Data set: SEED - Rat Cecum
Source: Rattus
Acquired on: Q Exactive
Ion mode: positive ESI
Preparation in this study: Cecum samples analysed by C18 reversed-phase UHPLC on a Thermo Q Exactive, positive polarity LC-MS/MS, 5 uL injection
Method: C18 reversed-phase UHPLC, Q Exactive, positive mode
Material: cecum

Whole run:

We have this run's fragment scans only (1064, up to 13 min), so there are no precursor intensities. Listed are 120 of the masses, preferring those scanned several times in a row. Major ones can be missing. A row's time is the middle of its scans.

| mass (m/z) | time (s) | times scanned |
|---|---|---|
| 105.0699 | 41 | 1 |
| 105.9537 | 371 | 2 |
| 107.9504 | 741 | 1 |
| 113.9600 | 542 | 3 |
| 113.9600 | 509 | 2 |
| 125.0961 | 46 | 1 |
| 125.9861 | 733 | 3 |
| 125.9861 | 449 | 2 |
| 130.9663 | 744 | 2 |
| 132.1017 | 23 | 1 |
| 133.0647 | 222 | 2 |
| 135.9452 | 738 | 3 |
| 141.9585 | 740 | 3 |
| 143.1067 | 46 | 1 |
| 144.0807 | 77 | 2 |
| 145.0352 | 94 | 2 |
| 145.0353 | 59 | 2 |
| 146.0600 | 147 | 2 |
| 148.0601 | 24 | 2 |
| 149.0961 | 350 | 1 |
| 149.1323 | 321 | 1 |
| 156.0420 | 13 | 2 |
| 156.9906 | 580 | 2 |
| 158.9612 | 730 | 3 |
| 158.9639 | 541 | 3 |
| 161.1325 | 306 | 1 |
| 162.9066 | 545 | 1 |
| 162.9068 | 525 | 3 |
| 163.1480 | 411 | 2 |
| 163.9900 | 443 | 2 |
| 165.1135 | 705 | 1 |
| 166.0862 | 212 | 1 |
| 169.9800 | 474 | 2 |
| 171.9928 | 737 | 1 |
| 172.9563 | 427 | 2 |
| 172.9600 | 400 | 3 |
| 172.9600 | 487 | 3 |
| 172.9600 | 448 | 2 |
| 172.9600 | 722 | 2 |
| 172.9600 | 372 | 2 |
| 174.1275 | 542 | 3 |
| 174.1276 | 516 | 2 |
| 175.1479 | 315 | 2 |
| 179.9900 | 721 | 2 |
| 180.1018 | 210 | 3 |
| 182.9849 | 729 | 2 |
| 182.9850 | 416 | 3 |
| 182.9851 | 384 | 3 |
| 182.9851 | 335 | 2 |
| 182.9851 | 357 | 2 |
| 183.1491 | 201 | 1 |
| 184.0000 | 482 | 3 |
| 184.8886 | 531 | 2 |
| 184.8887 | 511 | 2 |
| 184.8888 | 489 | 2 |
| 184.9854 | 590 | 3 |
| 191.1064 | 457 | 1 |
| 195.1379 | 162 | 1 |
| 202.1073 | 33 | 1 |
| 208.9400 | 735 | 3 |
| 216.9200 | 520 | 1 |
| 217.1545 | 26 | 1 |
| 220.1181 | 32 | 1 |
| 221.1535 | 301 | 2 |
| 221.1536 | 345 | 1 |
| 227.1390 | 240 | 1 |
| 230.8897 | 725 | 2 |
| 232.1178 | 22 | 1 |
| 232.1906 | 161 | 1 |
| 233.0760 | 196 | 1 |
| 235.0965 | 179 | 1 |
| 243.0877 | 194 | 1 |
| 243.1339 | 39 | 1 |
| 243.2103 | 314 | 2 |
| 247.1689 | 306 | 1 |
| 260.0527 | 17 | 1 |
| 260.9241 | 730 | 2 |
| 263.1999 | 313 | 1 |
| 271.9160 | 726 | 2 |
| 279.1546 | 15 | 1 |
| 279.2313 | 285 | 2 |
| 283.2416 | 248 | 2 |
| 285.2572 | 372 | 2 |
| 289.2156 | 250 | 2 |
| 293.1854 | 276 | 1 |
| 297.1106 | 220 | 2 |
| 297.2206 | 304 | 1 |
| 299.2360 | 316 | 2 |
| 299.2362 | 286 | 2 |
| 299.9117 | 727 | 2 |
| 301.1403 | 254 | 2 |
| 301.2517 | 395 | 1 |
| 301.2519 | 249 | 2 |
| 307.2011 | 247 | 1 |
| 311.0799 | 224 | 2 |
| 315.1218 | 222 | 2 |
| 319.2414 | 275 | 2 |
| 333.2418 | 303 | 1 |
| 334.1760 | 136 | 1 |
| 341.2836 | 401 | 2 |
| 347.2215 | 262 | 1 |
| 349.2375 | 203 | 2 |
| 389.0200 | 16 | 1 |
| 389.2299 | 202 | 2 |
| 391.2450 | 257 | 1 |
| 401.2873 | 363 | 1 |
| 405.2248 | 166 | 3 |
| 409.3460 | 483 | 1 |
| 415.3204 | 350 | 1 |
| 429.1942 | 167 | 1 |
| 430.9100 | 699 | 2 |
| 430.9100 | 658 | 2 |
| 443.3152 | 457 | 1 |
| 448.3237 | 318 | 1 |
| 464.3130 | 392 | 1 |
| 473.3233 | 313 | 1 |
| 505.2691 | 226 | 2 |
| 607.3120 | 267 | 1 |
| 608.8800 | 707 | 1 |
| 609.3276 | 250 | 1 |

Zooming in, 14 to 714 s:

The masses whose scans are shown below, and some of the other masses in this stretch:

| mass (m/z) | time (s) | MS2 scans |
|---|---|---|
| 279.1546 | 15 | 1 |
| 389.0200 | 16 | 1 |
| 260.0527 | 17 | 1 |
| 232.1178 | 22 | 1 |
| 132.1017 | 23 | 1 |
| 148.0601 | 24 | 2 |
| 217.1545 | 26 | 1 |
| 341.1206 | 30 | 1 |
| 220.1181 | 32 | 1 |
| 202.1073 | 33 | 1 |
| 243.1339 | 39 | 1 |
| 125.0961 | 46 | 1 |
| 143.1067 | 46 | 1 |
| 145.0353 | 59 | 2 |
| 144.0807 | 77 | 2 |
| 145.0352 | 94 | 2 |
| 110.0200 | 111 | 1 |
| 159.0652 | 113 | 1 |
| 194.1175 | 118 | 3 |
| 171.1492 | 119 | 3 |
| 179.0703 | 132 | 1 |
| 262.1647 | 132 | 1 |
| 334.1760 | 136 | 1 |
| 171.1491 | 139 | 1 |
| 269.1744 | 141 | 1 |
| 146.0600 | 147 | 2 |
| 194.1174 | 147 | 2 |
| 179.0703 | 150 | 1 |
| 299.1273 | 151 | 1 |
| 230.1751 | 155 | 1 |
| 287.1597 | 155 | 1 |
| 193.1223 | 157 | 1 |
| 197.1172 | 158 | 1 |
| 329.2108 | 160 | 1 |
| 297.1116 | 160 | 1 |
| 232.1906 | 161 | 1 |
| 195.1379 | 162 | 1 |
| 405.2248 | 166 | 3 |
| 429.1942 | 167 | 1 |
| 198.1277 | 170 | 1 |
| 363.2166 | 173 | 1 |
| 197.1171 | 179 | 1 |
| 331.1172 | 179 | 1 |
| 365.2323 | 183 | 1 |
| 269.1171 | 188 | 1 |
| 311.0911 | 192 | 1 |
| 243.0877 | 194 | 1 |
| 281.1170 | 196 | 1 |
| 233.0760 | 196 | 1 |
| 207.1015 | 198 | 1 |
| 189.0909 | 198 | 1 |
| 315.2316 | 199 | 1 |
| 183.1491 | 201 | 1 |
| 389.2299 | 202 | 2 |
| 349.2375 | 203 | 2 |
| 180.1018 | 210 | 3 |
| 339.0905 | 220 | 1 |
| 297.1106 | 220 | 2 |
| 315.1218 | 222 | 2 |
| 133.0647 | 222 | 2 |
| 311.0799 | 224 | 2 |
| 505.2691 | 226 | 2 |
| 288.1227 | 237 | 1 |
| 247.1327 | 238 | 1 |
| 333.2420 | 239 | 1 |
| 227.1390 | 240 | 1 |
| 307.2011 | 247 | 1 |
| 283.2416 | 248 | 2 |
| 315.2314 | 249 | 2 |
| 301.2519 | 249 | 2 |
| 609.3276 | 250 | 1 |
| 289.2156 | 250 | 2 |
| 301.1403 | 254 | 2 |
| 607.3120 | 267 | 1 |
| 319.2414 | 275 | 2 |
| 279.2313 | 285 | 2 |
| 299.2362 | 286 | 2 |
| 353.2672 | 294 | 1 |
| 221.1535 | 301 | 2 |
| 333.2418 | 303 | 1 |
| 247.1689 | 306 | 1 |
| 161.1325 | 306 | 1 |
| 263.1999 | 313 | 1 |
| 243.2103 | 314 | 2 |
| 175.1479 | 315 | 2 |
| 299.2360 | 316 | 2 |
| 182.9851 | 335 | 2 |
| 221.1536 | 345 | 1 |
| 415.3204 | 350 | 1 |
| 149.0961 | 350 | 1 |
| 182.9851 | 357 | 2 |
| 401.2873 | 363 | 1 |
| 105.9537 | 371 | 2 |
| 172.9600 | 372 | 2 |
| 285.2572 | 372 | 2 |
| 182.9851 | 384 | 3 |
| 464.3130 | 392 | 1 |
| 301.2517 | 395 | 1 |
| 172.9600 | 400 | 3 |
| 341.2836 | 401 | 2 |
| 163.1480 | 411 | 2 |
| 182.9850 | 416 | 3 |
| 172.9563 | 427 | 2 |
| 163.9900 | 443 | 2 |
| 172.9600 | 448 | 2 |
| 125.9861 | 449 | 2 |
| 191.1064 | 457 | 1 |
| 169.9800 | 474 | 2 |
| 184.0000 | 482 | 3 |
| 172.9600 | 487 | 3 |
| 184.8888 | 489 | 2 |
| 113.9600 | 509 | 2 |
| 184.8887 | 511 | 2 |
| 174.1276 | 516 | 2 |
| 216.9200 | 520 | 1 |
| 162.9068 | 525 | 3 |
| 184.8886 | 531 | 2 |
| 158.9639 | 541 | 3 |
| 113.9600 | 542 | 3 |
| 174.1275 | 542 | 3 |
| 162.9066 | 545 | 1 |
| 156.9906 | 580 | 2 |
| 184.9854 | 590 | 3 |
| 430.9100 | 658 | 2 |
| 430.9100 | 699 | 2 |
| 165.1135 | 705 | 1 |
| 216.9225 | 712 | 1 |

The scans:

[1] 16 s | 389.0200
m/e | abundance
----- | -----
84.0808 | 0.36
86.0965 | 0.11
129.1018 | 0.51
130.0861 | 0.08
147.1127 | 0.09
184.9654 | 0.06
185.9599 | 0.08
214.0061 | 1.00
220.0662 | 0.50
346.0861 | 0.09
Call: Candidate ion formulas, none certain: C14H14ClN2O7S+ 0.51. If right, neutral C14H13ClN2O7S, [M+H]+. Small ions: 130.0861 C6H12NO2+, 129.1018 C6H13N2O+, 86.0965 C5H12N+, 84.0808 C5H10N+. Often a marker: 84.0808 (lysine or pipecolate immonium); isomers are possible.

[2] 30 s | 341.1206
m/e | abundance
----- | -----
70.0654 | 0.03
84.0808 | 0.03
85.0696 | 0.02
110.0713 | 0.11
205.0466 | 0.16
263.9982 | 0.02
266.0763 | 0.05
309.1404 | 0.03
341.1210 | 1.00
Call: Small ions: 110.0713 C5H8N3+, 84.0808 C5H10N+, 70.0654 C4H8N+. Often a marker: 110.0713 (histidine immonium), 84.0808 (lysine or pipecolate immonium), 70.0654 (proline immonium); isomers are possible.

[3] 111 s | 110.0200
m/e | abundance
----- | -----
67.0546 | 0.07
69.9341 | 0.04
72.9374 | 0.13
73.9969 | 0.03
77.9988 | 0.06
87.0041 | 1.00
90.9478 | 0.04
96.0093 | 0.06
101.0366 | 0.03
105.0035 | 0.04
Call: Reads as inorganic or metal-containing ion. This scan alone may not settle the call.

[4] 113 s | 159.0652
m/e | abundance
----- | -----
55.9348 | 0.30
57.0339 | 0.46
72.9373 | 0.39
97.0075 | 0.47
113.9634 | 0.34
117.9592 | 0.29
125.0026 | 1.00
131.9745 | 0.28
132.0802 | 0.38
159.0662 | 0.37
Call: Best ion formula, uncertain: C7H11O4+. This scan alone may not settle the call. Much of the strong signal is not assigned to this ion.

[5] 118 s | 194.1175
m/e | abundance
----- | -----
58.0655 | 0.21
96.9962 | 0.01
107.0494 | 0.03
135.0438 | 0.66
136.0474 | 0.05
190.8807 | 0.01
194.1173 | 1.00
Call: [M]+ of C11H16NO2; best candidate, uncertain: (4-carboxyphenyl)methyl-trimethylazanium, C[N+](C)(C)Cc1ccc(C(=O)O)cc1.
Peak formulas, by exact mass:
194.1173: C11H16NO2+ (precursor)
135.0438: C8H7O2+
107.0494: C7H7O+
58.0655: C3H8N+
Structure candidates for C11H16NO2 [M]+, most likely first:
(4-carboxyphenyl)methyl-trimethylazanium, C[N+](C)(C)Cc1ccc(C(=O)O)cc1 57%
(3-carboxyphenyl)methyl-trimethylazanium, C[N+](C)(C)Cc1cccc(C(=O)O)c1 6%
not listed 37%

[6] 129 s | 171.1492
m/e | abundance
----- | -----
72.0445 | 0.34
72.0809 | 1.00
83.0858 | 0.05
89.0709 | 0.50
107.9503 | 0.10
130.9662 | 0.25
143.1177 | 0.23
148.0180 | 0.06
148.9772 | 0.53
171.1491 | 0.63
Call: C9H19N2O+; most likely C9H18N2O as [M+H]+. No structure assigned.
Peak formulas, by exact mass:
171.1491: C9H19N2O+ (precursor)
143.1177: C7H15N2O+
89.0709: C3H9N2O+
83.0858: C6H11+
72.0809: C4H10N+
72.0445: C3H6NO+
Structure candidates for C9H18N2O [M+H]+, most likely first:
3-Cyclohexyl-1,1-dimethylurea, CN(C)C(=O)NC1CCCCC1 11%
not listed 89%

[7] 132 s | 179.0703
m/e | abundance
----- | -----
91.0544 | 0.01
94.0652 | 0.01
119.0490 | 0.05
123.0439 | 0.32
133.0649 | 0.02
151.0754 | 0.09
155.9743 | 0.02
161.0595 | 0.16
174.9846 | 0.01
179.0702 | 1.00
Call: C10H11O3+; most likely C10H10O3 as [M+H]+. No structure assigned.
Peak formulas, by exact mass:
179.0702: C10H11O3+ (precursor)
161.0595: C10H9O2+
151.0754: C9H11O2+
133.0649: C9H9O+
123.0439: C7H7O2+
119.0490: C8H7O+
Structure candidates for C10H10O3 [M+H]+, most likely first:
5,6-dihydroxy-2-methyl-2,3-dihydroinden-1-one, CC1Cc2cc(O)c(O)cc2C1=O 18%
3-(3,4-dihydroxyphenyl)-2-methylprop-2-enal, CC(C=O)=Cc1ccc(O)c(O)c1 4%
6,7-dihydroxy-3,4-dihydro-2H-naphthalen-1-one, O=C1CCCc2cc(O)c(O)cc21 3%
not listed 75%

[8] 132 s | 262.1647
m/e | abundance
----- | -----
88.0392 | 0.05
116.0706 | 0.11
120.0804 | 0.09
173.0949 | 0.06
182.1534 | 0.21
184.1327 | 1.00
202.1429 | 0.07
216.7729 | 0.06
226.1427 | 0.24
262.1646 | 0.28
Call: The ion is C12H24NO5+.
Peak formulas, by exact mass:
262.1646: C12H24NO5+ (precursor)
226.1427: C12H20NO3+
202.1429: C10H20NO3+
184.1327: C10H18NO2+
182.1534: C11H20NO+
120.0804: C8H10N+
116.0706: C5H10NO2+
88.0392: C3H6NO2+

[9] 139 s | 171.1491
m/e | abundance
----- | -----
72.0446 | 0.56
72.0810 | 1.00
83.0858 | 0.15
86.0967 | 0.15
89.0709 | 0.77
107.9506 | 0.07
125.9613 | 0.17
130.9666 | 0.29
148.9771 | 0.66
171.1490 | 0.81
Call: C9H19N2O+; most likely C9H18N2O as [M+H]+. No structure assigned.
Peak formulas, by exact mass:
171.1490: C9H19N2O+ (precursor)
89.0709: C3H9N2O+
86.0967: C5H12N+
83.0858: C6H11+
72.0810: C4H10N+
72.0446: C3H6NO+
Structure candidates for C9H18N2O [M+H]+, most likely first:
3-Cyclohexyl-1,1-dimethylurea, CN(C)C(=O)NC1CCCCC1 11%
not listed 89%

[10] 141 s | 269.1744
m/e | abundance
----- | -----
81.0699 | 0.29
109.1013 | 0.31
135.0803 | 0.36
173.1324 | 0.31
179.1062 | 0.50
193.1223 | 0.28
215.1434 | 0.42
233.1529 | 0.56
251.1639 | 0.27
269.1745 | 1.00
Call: C15H25O4+; most likely C15H24O4 as [M+H]+. No structure assigned.
Peak formulas, by exact mass:
269.1745: C15H25O4+ (precursor)
251.1639: C15H23O3+
233.1529: C15H21O2+
215.1434: C15H19O+
193.1223: C12H17O2+
179.1062: C11H15O2+
173.1324: C13H17+
135.0803: C9H11O+
109.1013: C8H13+
81.0699: C6H9+
Structure candidates for C15H24O4 [M+H]+, most likely first:
Deoxydihydro-artemisinin, CC1CCC2C(C)C(O)OC3OC4(C)CCC1C32O4 10%
CC1CCC2C(C)COC3OC4(C)CCC1C32OO4 3%
not listed 87%

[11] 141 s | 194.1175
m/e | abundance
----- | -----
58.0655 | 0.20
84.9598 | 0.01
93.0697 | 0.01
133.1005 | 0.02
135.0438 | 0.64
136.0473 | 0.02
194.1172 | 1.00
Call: The ion is C11H16NO2+.
Peak formulas, by exact mass:
194.1172: C11H16NO2+ (precursor)
135.0438: C8H7O2+
58.0655: C3H8N+
Structure candidates for C11H16NO2 [M]+, most likely first:
(4-carboxyphenyl)methyl-trimethylazanium, C[N+](C)(C)Cc1ccc(C(=O)O)cc1 31%
(3-carboxyphenyl)methyl-trimethylazanium, C[N+](C)(C)Cc1cccc(C(=O)O)c1 5%
not listed 64%

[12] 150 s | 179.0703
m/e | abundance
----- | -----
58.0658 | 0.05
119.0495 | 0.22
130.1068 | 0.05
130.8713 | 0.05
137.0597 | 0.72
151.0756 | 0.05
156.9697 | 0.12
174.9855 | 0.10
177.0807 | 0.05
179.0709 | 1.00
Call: The ion is C10H11O3+.
Peak formulas, by exact mass:
179.0709: C10H11O3+ (precursor)
151.0756: C9H11O2+
137.0597: C8H9O2+
119.0495: C8H7O+

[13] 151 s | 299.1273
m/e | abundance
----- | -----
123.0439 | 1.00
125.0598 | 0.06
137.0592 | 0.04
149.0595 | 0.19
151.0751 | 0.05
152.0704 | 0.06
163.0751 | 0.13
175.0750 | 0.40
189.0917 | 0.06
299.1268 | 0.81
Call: The ion is C18H19O4+.
Peak formulas, by exact mass:
299.1268: C18H19O4+ (precursor)
189.0917: C12H13O2+
175.0750: C11H11O2+
163.0751: C10H11O2+
151.0751: C9H11O2+
149.0595: C9H9O2+
137.0592: C8H9O2+
125.0598: C7H9O2+
123.0439: C7H7O2+

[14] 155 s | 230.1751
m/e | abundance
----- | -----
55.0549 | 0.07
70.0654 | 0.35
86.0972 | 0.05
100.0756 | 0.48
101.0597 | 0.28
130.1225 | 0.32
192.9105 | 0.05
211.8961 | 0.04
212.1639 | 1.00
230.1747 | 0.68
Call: The ion is C12H24NO3+.
Peak formulas, by exact mass:
230.1747: C12H24NO3+ (precursor)
212.1639: C12H22NO2+
130.1225: C7H16NO+
101.0597: C5H9O2+
100.0756: C5H10NO+
86.0972: C5H12N+
70.0654: C4H8N+
55.0549: C4H7+

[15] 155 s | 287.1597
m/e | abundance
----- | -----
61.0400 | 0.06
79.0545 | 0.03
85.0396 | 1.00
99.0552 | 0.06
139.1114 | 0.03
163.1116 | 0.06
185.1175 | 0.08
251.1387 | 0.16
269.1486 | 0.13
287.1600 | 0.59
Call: C13H23N2O5+; most likely C13H22N2O5 as [M+H]+. No structure assigned.
Peak formulas, by exact mass:
287.1600: C13H23N2O5+ (precursor)
269.1486: C13H21N2O4+
251.1387: C13H19N2O3+
185.1175: C10H17O3+
163.1116: C11H15O+
99.0552: C4H7N2O+
85.0396: C3H5N2O+
Structure candidates for C13H22N2O5 [M+H]+, most likely first:
O=C(O)CCCCCCCC(C(=O)O)C1CNC(=O)N1 (in silico) 13%
not listed 87%

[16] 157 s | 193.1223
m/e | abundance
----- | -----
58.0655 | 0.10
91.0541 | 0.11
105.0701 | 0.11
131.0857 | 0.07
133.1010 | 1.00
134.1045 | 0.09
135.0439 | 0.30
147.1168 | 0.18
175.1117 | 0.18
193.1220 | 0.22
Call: The ion is C12H17O2+.
Peak formulas, by exact mass:
193.1220: C12H17O2+ (precursor)
175.1117: C12H15O+
147.1168: C11H15+
135.0439: C8H7O2+
133.1010: C10H13+
131.0857: C10H11+
105.0701: C8H9+
91.0541: C7H7+

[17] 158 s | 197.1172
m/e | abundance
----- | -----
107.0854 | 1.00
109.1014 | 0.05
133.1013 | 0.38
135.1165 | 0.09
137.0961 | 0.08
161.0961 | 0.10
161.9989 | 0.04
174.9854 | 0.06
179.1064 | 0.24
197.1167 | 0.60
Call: Tentative: Loliolide (C11H16O3, [M+H]+), CC1(C)CC(O)CC2(C)OC(=O)C=C12, or a close isomer. Compound class: Benzofurans.
Peak formulas, by exact mass:
197.1167: C11H17O3+ (precursor)
179.1064: C11H15O2+
161.0961: C11H13O+
137.0961: C9H13O+
135.1165: C10H15+
133.1013: C10H13+
109.1014: C8H13+
107.0854: C8H11+

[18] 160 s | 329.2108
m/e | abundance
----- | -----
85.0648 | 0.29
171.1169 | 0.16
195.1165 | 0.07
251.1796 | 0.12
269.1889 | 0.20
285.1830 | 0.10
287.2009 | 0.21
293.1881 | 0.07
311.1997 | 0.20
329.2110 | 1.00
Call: The ion is C21H29O3+.
Peak formulas, by exact mass:
329.2110: C21H29O3+ (precursor)
311.1997: C21H27O2+
287.2009: C19H27O2+
269.1889: C19H25O+
251.1796: C19H23+
195.1165: C15H15+
171.1169: C13H15+
85.0648: C5H9O+

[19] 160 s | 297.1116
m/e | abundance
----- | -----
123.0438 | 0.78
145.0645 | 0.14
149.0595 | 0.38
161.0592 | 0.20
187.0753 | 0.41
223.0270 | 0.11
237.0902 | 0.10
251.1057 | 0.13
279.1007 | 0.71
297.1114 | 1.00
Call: The ion is C18H17O4+.
Peak formulas, by exact mass:
297.1114: C18H17O4+ (precursor)
279.1007: C18H15O3+
251.1057: C17H15O2+
237.0902: C16H13O2+
187.0753: C12H11O2+
161.0592: C10H9O2+
149.0595: C9H9O2+
145.0645: C10H9O+
123.0438: C7H7O2+

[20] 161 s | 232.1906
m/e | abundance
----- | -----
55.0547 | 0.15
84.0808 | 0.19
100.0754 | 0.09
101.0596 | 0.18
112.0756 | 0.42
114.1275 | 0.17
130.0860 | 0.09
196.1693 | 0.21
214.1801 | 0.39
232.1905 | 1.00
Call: C12H26NO3+; most likely C12H25NO3 as [M+H]+. No structure assigned.
Peak formulas, by exact mass:
232.1905: C12H26NO3+ (precursor)
214.1801: C12H24NO2+
196.1693: C12H22NO+
130.0860: C6H12NO2+
114.1275: C7H16N+
112.0756: C6H10NO+
101.0596: C5H9O2+
100.0754: C5H10NO+
84.0808: C5H10N+
55.0547: C4H7+

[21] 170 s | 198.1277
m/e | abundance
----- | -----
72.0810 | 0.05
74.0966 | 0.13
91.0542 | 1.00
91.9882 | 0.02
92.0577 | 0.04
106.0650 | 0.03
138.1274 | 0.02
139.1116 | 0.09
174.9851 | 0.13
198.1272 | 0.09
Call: The ion is C14H16N+.
Peak formulas, by exact mass:
198.1272: C14H16N+ (precursor)
91.0542: C7H7+
72.0810: C4H10N+

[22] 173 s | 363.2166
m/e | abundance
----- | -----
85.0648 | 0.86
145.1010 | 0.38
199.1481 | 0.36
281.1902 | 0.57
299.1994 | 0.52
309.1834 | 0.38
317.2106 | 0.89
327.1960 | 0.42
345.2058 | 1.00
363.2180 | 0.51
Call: C21H31O5+; most likely C21H30O5 as [M+H]+. No structure assigned. Likely class: Steroids and steroid derivatives.
Peak formulas, by exact mass:
363.2180: C21H31O5+ (precursor)
345.2058: C21H29O4+
327.1960: C21H27O3+
317.2106: C20H29O3+
299.1994: C20H27O2+
281.1902: C20H25O+
199.1481: C15H19+
145.1010: C11H13+
85.0648: C5H9O+
Structure candidates for C21H30O5 [M+H]+, most likely first:
5beta-Dihydroaldosterone, CC12CCC(=O)CC1CCC1C2C(O)CC2(C=O)C(C(=O)CO)CCC12 10%
CC(=O)C1CCC2C3CCC4CC(=O)CCC4(C)C3C(O)CC12C(=O)O 5%
not listed 85%

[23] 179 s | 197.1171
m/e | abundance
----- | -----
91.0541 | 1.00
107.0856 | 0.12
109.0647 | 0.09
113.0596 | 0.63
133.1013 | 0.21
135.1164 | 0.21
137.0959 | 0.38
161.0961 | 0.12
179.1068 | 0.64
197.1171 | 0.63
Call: The ion is C11H17O3+.
Peak formulas, by exact mass:
197.1171: C11H17O3+ (precursor)
179.1068: C11H15O2+
161.0961: C11H13O+
137.0959: C9H13O+
135.1164: C10H15+
133.1013: C10H13+
113.0596: C6H9O2+
109.0647: C7H9O+
107.0856: C8H11+
91.0541: C7H7+

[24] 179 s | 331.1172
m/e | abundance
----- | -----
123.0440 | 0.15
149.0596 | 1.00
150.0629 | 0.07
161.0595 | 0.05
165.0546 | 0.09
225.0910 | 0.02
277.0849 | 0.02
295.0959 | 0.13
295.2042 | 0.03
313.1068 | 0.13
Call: C18H19O6+; most likely C18H18O6 as [M+H]+. No structure assigned. Likely class: Furanoid lignans.
Peak formulas, by exact mass:
313.1068: C18H17O5+
295.0959: C18H15O4+
165.0546: C9H9O3+
161.0595: C10H9O2+
149.0596: C9H9O2+
123.0440: C7H7O2+
Structure candidates for C18H18O6 [M+H]+, most likely first:
3,4-bis[(3,4-dihydroxyphenyl)methyl]oxolan-2-one, O=C1OCC(Cc2ccc(O)c(O)c2)C1Cc1ccc(O)c(O)c1 13%
O=C1OCC(Cc2cc(O)cc(O)c2)C1Cc1cc(O)cc(O)c1 (in silico) 6%
not listed 81%

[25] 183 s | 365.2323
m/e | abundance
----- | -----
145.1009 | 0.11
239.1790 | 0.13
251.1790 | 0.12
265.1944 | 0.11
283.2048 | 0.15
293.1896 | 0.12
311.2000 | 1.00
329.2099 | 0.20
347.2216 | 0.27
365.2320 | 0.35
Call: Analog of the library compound (CC(CCC(=O)O)C1CCC2C3C(=O)C(O)C4CC(O)CCC4(C)C3CCC12C); mass difference -42.0470, -C3H6. Ion C21H33O5+, neutral C21H32O5. The link is tentative.
Peak formulas, by exact mass:
365.2320: C21H33O5+ (precursor)
347.2216: C21H31O4+
329.2099: C21H29O3+
311.2000: C21H27O2+
293.1896: C21H25O+
265.1944: C20H25+
251.1790: C19H23+
239.1790: C18H23+
145.1009: C11H13+

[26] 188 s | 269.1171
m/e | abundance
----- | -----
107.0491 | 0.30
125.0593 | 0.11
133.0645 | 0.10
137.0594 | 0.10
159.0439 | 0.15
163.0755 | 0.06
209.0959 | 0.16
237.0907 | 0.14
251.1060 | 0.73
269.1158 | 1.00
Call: The ion is C17H17O3+.
Peak formulas, by exact mass:
269.1158: C17H17O3+ (precursor)
251.1060: C17H15O2+
237.0907: C16H13O2+
209.0959: C15H13O+
163.0755: C10H11O2+
159.0439: C10H7O2+
137.0594: C8H9O2+
133.0645: C9H9O+
125.0593: C7H9O2+
107.0491: C7H7O+

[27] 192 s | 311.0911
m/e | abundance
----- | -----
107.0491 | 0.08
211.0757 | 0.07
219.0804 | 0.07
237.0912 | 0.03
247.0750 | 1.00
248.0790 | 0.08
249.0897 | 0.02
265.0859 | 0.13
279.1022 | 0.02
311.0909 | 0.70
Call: The ion is C18H15O5+.
Peak formulas, by exact mass:
311.0909: C18H15O5+ (precursor)
265.0859: C17H13O3+
247.0750: C17H11O2+
219.0804: C16H11O+
211.0757: C14H11O2+
107.0491: C7H7O+

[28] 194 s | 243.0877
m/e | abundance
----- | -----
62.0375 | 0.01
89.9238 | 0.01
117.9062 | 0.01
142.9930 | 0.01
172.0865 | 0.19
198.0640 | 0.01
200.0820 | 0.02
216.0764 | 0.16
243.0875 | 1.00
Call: Best structure, with high confidence: lumichrome, Cc1cc2nc3[nH]c(=O)[nH]c(=O)c3nc2cc1C (C12H10N4O2, [M+H]+). Likely class: Pteridines and derivatives.
Peak formulas, by exact mass:
243.0875: C12H11N4O2+ (precursor)
216.0764: C11H10N3O2+
200.0820: C11H10N3O+
172.0865: C10H10N3+
Structure candidates for C12H10N4O2 [M+H]+, most likely first:
lumichrome, Cc1cc2nc3[nH]c(=O)[nH]c(=O)c3nc2cc1C 94%
not listed 6%

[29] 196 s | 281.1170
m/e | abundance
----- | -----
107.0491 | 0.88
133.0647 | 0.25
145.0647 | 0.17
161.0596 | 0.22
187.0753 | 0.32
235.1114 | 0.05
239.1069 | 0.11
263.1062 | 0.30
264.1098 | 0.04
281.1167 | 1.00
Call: The ion is C18H17O3+.
Peak formulas, by exact mass:
281.1167: C18H17O3+ (precursor)
263.1062: C18H15O2+
239.1069: C16H15O2+
235.1114: C17H15O+
187.0753: C12H11O2+
161.0596: C10H9O2+
145.0647: C10H9O+
133.0647: C9H9O+
107.0491: C7H7O+

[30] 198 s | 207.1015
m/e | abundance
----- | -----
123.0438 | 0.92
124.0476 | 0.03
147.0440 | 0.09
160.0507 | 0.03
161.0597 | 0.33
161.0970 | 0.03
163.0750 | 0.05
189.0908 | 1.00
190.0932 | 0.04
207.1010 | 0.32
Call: The ion is C12H15O3+.
Peak formulas, by exact mass:
207.1010: C12H15O3+ (precursor)
189.0908: C12H13O2+
163.0750: C10H11O2+
161.0597: C10H9O2+
147.0440: C9H7O2+
123.0438: C7H7O2+

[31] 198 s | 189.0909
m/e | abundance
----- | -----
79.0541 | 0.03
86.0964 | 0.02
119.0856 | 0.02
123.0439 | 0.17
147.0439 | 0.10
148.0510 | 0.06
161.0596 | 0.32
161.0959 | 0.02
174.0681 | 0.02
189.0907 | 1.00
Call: The ion is C12H13O2+.
Peak formulas, by exact mass:
189.0907: C12H13O2+ (precursor)
161.0959: C11H13O+
161.0596: C10H9O2+
148.0510: C9H8O2+•
147.0439: C9H7O2+
123.0439: C7H7O2+
119.0856: C9H11+
79.0541: C6H7+

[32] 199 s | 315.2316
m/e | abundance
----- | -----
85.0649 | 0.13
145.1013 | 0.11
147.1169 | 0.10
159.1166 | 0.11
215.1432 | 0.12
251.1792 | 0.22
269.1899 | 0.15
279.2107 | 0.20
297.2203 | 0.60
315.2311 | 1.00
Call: The ion is C21H31O2+. Likely class: Steroids and steroid derivatives.
Peak formulas, by exact mass:
315.2311: C21H31O2+ (precursor)
297.2203: C21H29O+
279.2107: C21H27+
269.1899: C19H25O+
251.1792: C19H23+
215.1432: C15H19O+
159.1166: C12H15+
147.1169: C11H15+
145.1013: C11H13+
85.0649: C5H9O+

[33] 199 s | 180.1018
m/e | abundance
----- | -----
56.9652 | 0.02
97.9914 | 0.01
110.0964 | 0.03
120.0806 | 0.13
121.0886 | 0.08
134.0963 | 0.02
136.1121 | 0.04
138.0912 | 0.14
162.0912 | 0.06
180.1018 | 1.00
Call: The ion is C10H14NO2+.
Peak formulas, by exact mass:
180.1018: C10H14NO2+ (precursor)
162.0912: C10H12NO+
138.0912: C8H12NO+
136.1121: C9H14N+
134.0963: C9H12N+
121.0886: C8H11N+•
120.0806: C8H10N+
110.0964: C7H12N+

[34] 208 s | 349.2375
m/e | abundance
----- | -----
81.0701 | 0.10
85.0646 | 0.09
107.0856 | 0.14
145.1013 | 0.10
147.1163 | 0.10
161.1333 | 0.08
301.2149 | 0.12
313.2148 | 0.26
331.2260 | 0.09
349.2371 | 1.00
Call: C21H33O4+; most likely C21H32O4 as [M+H]+. No structure assigned.
Peak formulas, by exact mass:
349.2371: C21H33O4+ (precursor)
331.2260: C21H31O3+
313.2148: C21H29O2+
301.2149: C20H29O2+
161.1333: C12H17+
147.1163: C11H15+
145.1013: C11H13+
107.0856: C8H11+
85.0646: C5H9O+
81.0701: C6H9+
Structure candidates for C21H32O4 [M+H]+, most likely first:
Alfadolone, CC12CC(=O)C3C(CCC4CC(O)CCC43C)C1CCC2C(=O)CO 34%
CC1(O)CCC2C(CCC3C2C(=O)CC2(C)C(C(=O)CO)CCC32)C1 13%
CC(=O)C1(O)CCC2C3CCC4CC(O)CCC4(C)C3C(=O)CC21C 12%
CC(=O)C1CCC2C3CCC4CC(O)C(O)CC4(C)C3C(=O)CC12C 8%
CC(=O)C1CCC2C1(C)CCC1C23CCC2(O)CC(O)CCC12CO3 7%
not listed 26%

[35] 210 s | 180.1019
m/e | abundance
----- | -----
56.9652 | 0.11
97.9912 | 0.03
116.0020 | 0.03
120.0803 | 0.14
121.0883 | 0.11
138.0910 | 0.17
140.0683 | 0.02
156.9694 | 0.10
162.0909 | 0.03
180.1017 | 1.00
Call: The ion is C10H14NO2+.
Peak formulas, by exact mass:
180.1017: C10H14NO2+ (precursor)
162.0909: C10H12NO+
138.0910: C8H12NO+
121.0883: C8H11N+•
120.0803: C8H10N+

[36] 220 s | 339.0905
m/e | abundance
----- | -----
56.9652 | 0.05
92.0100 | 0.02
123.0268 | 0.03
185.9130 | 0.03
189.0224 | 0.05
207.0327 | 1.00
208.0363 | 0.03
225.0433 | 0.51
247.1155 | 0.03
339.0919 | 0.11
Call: Reads as siloxane background ion.

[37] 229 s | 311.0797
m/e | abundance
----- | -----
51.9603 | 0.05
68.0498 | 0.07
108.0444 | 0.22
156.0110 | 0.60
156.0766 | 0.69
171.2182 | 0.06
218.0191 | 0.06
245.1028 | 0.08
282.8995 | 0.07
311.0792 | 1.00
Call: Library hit: Sulfadimethoxine; C12H14N4O4S; [M+H]+; COc1cc(NS(=O)(=O)c2ccc(N)cc2)nc(OC)n1. Compound class: Benzene and substituted derivatives.
Peak formulas, by exact mass:
311.0792: C12H15N4O4S+ (precursor)
245.1028: C12H13N4O2+
156.0766: C6H10N3O2+ from *Nc1cc(OC)nc(OC)n1
156.0110: C6H6NO2S+ from *S(=O)(=O)c1ccc(N)cc1
108.0444: C6H6NO+

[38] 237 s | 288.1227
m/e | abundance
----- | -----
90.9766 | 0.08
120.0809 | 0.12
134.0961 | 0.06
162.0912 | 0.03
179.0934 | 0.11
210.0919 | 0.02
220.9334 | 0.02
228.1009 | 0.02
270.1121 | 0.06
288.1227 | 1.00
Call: C16H18NO4+; most likely C16H17NO4 as [M+H]+. No structure assigned.
Peak formulas, by exact mass:
288.1227: C16H18NO4+ (precursor)
270.1121: C16H16NO3+
228.1009: C14H14NO2+
210.0919: C14H12NO+
179.0934: C10H13NO2+•
162.0912: C10H12NO+
134.0961: C9H12N+
120.0809: C8H10N+
Structure candidates for C16H17NO4 [M+H]+, most likely first:
Noroxymorphone, O=C1CCC2(O)C3Cc4ccc(O)c5c4C2(CCN3)C1O5 9%
Hamayne, OC1C=CC23c4cc5c(cc4CN(CC2O)C3C1)OCO5 4%
not listed 87%

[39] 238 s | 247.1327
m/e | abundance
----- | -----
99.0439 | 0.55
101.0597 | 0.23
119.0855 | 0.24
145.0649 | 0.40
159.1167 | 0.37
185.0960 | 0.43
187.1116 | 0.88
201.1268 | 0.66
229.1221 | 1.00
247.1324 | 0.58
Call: The ion is C15H19O3+.
Peak formulas, by exact mass:
247.1324: C15H19O3+ (precursor)
229.1221: C15H17O2+
201.1268: C14H17O+
187.1116: C13H15O+
185.0960: C13H13O+
159.1167: C12H15+
145.0649: C10H9O+
119.0855: C9H11+
101.0597: C5H9O2+
99.0439: C5H7O2+

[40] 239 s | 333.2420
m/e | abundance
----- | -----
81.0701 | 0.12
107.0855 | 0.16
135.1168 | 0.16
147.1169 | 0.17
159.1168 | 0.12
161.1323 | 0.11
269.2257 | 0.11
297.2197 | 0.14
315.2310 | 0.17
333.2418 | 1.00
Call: C21H33O3+; most likely C21H32O3 as [M+H]+. No structure assigned.
Peak formulas, by exact mass:
333.2418: C21H33O3+ (precursor)
315.2310: C21H31O2+
269.2257: C20H29+
161.1323: C12H17+
159.1168: C12H15+
147.1169: C11H15+
135.1168: C10H15+
107.0855: C8H11+
81.0701: C6H9+
Structure candidates for C21H32O3 [M+H]+, most likely first:
CC12CCC(O)CC1CCC1C2CCC2(C)C(=CC=O)CCC12O 9%
CC12CCC3C(CCC4CC(O)CCC43C)C1CC=C2C(=O)CO (in silico) 7%
CC(=O)C1=CC(O)C2C3CCC4CC(O)CCC4(C)C3CCC12C 6%
Alfaxalone, CC(=O)C1CCC2C3CCC4CC(O)CCC4(C)C3C(=O)CC12C 6%
CC(=O)C12OC1CC1C3CCC4CC(O)CCC4(C)C3CCC12C 3%
not listed 69%

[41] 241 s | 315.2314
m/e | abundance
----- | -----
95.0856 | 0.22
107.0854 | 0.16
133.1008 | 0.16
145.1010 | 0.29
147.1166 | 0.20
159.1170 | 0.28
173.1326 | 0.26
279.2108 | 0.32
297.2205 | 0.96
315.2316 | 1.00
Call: The ion is C21H31O2+. Likely class: Steroids and steroid derivatives.
Peak formulas, by exact mass:
315.2316: C21H31O2+ (precursor)
297.2205: C21H29O+
279.2108: C21H27+
173.1326: C13H17+
159.1170: C12H15+
147.1166: C11H15+
145.1010: C11H13+
133.1008: C10H13+
107.0854: C8H11+
95.0856: C7H11+

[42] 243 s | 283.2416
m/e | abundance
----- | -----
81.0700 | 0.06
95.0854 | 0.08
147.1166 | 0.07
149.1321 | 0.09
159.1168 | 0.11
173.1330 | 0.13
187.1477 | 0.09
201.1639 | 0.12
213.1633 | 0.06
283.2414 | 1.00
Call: The ion is C21H31+.
Peak formulas, by exact mass:
283.2414: C21H31+ (precursor)
213.1633: C16H21+
201.1639: C15H21+
187.1477: C14H19+
173.1330: C13H17+
159.1168: C12H15+
149.1321: C11H17+
147.1166: C11H15+
95.0854: C7H11+
81.0700: C6H9+
Structure candidates for C21H34O2 [M+H-2H2O]+, most likely first:
C=CC1CCC2C3C(O)CC4CC(O)CCC4(C)C3CCC12C 16%
C=CC1CCC2C3CCC4CC(O)CCC4(C)C3CC(O)C12C 9%
not listed 75%

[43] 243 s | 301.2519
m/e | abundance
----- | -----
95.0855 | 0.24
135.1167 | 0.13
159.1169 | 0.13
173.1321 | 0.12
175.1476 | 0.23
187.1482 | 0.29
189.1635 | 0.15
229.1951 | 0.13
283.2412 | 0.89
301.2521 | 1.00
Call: The ion is C21H33O+. Likely class: Steroids and steroid derivatives.
Peak formulas, by exact mass:
301.2521: C21H33O+ (precursor)
283.2412: C21H31+
229.1951: C17H25+
189.1635: C14H21+
187.1482: C14H19+
175.1476: C13H19+
173.1321: C13H17+
159.1169: C12H15+
135.1167: C10H15+
95.0855: C7H11+
Structure candidates, most likely first:
C=CC1CCC2C3CCC4CC(=O)CCC4(C)C3CCC12C as [M+H]+ 13%
CC=C1CCC2C3CCC4CC(=O)CCC4(C)C3CC(C)C12 as [M+H]+ 10%
3alpha-hydroxy-5alpha-pregnan-20-one, CC(=O)C1CCC2C3CCC4CC(O)CCC4(C)C3CCC12C as [M+H-H2O]+ 10%
CC12CCC(O)CC1=CCC1C2CCC2(C)C1CCC21CC1 as [M+H]+ 5%
not listed 62%

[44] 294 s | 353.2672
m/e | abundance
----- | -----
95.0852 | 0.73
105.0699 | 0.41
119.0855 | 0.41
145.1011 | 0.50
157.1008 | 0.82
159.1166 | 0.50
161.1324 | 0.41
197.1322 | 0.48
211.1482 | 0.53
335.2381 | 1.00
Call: Best ion formula, uncertain: C21H37O4+.
Peak formulas, by exact mass:
161.1324: C12H17+
159.1166: C12H15+
157.1008: C12H13+
145.1011: C11H13+
119.0855: C9H11+
105.0699: C8H9+
95.0852: C7H11+

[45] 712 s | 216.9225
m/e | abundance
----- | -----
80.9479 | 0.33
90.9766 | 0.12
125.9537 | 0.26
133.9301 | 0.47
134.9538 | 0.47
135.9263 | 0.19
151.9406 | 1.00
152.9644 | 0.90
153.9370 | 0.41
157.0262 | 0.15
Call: Reads as inorganic or metal-containing ion.

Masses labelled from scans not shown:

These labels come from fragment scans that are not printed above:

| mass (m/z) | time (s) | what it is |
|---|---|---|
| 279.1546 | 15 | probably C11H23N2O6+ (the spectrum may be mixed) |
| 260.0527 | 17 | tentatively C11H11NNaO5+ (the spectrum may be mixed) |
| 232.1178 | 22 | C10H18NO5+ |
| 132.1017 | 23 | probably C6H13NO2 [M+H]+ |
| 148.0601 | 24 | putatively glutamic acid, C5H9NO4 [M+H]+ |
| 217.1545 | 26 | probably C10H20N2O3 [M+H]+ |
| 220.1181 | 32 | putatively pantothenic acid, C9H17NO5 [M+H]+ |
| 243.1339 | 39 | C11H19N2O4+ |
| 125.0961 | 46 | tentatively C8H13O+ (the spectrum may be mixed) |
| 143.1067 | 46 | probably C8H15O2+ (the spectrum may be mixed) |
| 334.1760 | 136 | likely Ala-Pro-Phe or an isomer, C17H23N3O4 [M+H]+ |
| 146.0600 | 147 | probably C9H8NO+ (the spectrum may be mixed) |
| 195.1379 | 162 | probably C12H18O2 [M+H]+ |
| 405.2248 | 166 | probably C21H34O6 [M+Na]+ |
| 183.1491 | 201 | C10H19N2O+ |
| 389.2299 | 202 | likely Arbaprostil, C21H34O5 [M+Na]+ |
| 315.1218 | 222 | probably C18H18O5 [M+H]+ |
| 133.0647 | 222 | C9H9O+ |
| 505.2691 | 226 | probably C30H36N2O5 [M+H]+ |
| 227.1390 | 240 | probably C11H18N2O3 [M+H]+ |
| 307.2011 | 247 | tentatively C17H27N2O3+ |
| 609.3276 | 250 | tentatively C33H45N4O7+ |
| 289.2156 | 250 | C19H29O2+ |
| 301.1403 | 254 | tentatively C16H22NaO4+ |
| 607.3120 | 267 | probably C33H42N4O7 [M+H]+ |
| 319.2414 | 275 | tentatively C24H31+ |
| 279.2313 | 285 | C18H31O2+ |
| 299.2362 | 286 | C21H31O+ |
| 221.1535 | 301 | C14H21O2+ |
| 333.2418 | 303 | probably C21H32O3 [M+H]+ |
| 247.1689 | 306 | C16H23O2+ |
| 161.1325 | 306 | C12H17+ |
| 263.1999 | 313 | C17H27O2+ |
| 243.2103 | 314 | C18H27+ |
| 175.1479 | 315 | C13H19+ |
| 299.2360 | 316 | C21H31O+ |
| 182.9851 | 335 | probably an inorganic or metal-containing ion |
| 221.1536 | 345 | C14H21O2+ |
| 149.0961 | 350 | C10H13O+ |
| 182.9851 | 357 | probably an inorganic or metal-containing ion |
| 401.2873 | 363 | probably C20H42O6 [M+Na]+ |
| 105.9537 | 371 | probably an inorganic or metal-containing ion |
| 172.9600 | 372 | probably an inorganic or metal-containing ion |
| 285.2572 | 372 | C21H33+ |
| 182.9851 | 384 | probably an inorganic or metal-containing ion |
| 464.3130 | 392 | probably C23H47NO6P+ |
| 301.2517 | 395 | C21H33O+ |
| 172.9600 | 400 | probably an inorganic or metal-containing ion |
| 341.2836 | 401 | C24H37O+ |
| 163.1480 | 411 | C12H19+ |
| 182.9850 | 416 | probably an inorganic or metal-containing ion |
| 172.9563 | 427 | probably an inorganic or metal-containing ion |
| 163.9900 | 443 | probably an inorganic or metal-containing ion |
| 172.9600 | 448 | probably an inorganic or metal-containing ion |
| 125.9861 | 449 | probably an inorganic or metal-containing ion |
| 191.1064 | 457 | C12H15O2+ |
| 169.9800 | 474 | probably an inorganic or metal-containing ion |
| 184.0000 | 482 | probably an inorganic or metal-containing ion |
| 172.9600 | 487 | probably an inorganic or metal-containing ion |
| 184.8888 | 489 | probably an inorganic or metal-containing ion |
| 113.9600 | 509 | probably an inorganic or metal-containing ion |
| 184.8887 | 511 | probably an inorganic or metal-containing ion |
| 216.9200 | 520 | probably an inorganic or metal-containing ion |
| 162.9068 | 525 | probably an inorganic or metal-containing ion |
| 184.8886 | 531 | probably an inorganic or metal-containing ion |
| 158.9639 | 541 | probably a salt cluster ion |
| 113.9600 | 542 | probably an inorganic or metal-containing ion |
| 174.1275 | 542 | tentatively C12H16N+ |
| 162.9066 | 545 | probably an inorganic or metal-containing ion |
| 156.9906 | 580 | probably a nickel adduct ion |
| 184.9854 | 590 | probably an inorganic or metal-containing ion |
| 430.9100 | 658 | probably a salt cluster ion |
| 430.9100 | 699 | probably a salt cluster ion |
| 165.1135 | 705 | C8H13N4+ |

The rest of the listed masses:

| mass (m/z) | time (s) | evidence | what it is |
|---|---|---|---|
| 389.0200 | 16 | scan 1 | unknown |
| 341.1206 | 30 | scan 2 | unknown |
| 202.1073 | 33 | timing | probably [M+H-H2O]+ of the molecule that gives 220.1181 (putatively pantothenic acid) |
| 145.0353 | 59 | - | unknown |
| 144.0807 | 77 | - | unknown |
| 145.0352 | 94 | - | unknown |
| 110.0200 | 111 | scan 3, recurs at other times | probably an inorganic or metal-containing ion (perhaps background, or a peak's tail) |
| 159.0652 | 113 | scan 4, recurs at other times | tentatively C7H11O4+ (the spectrum may be mixed) (perhaps background, or a peak's tail) |
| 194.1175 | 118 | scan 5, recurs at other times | tentatively (4-carboxyphenyl)methyl-trimethylazanium, C11H16NO2 [M]+, usually a lab contaminant (perhaps background, or a peak's tail) |
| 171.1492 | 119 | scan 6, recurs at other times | probably C9H18N2O [M+H]+ (perhaps background, or a peak's tail) |
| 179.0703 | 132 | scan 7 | probably C10H10O3 [M+H]+ |
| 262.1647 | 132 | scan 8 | C12H24NO5+ |
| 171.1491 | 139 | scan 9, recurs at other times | probably C9H18N2O [M+H]+ (perhaps background, or a peak's tail) |
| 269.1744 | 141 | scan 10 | probably C15H24O4 [M+H]+ |
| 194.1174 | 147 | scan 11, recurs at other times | C11H16NO2+ (perhaps background, or a peak's tail) |
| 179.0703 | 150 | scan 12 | C10H11O3+ |
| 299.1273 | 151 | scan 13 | C18H19O4+ |
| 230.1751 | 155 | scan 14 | C12H24NO3+ |
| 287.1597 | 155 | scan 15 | probably C13H22N2O5 [M+H]+ |
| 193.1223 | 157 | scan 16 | C12H17O2+ |
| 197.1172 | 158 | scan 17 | tentatively Loliolide or an isomer, C11H16O3 [M+H]+ |
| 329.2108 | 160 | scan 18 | C21H29O3+ |
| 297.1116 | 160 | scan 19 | C18H17O4+ |
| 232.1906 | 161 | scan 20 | probably C12H25NO3 [M+H]+ |
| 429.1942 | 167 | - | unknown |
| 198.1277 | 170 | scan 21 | C14H16N+ |
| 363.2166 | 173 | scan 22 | probably C21H30O5 [M+H]+ |
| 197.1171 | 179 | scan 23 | C11H17O3+ |
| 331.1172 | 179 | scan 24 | probably C18H18O6 [M+H]+ |
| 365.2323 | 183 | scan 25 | C21H33O5+ |
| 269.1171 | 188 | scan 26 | C17H17O3+ |
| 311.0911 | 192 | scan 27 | C18H15O5+ |
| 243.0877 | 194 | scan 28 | lumichrome, C12H10N4O2 [M+H]+ |
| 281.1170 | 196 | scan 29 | C18H17O3+ |
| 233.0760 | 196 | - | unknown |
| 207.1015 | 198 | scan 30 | C12H15O3+ |
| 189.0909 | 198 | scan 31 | C12H13O2+ |
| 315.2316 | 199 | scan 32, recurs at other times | C21H31O2+ (perhaps background, or a peak's tail) |
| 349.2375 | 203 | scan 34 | probably C21H32O4 [M+H]+ |
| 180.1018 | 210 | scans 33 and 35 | C10H14NO2+ |
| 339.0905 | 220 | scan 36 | probably a siloxane background ion |
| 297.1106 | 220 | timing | probably [M+H-H2O]+ of the molecule that gives 315.1218 (C18H18O5) |
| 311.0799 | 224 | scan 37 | putatively Sulfadimethoxine, C12H14N4O4S [M+H]+, often an added standard |
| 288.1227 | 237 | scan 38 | probably C16H17NO4 [M+H]+ |
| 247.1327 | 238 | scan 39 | C15H19O3+ |
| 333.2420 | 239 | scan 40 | probably C21H32O3 [M+H]+ |
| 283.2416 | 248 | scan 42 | C21H31+ |
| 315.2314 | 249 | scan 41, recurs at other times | C21H31O2+ (perhaps background, or a peak's tail) |
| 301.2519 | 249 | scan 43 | C21H33O+ |
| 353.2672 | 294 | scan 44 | tentatively C21H37O4+ |
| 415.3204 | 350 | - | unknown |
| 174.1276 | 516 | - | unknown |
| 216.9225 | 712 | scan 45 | probably an inorganic or metal-containing ion |

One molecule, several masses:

- At 32 s, 2 masses probably come from one molecule, putatively pantothenic acid (C9H17NO5): 220.1181 [M+H]+ and 202.1073 [M+H-H2O]+.
- At 222 s, 2 masses probably come from one molecule, C18H18O5: 315.1218 [M+H]+ and 297.1106 [M+H-H2O]+.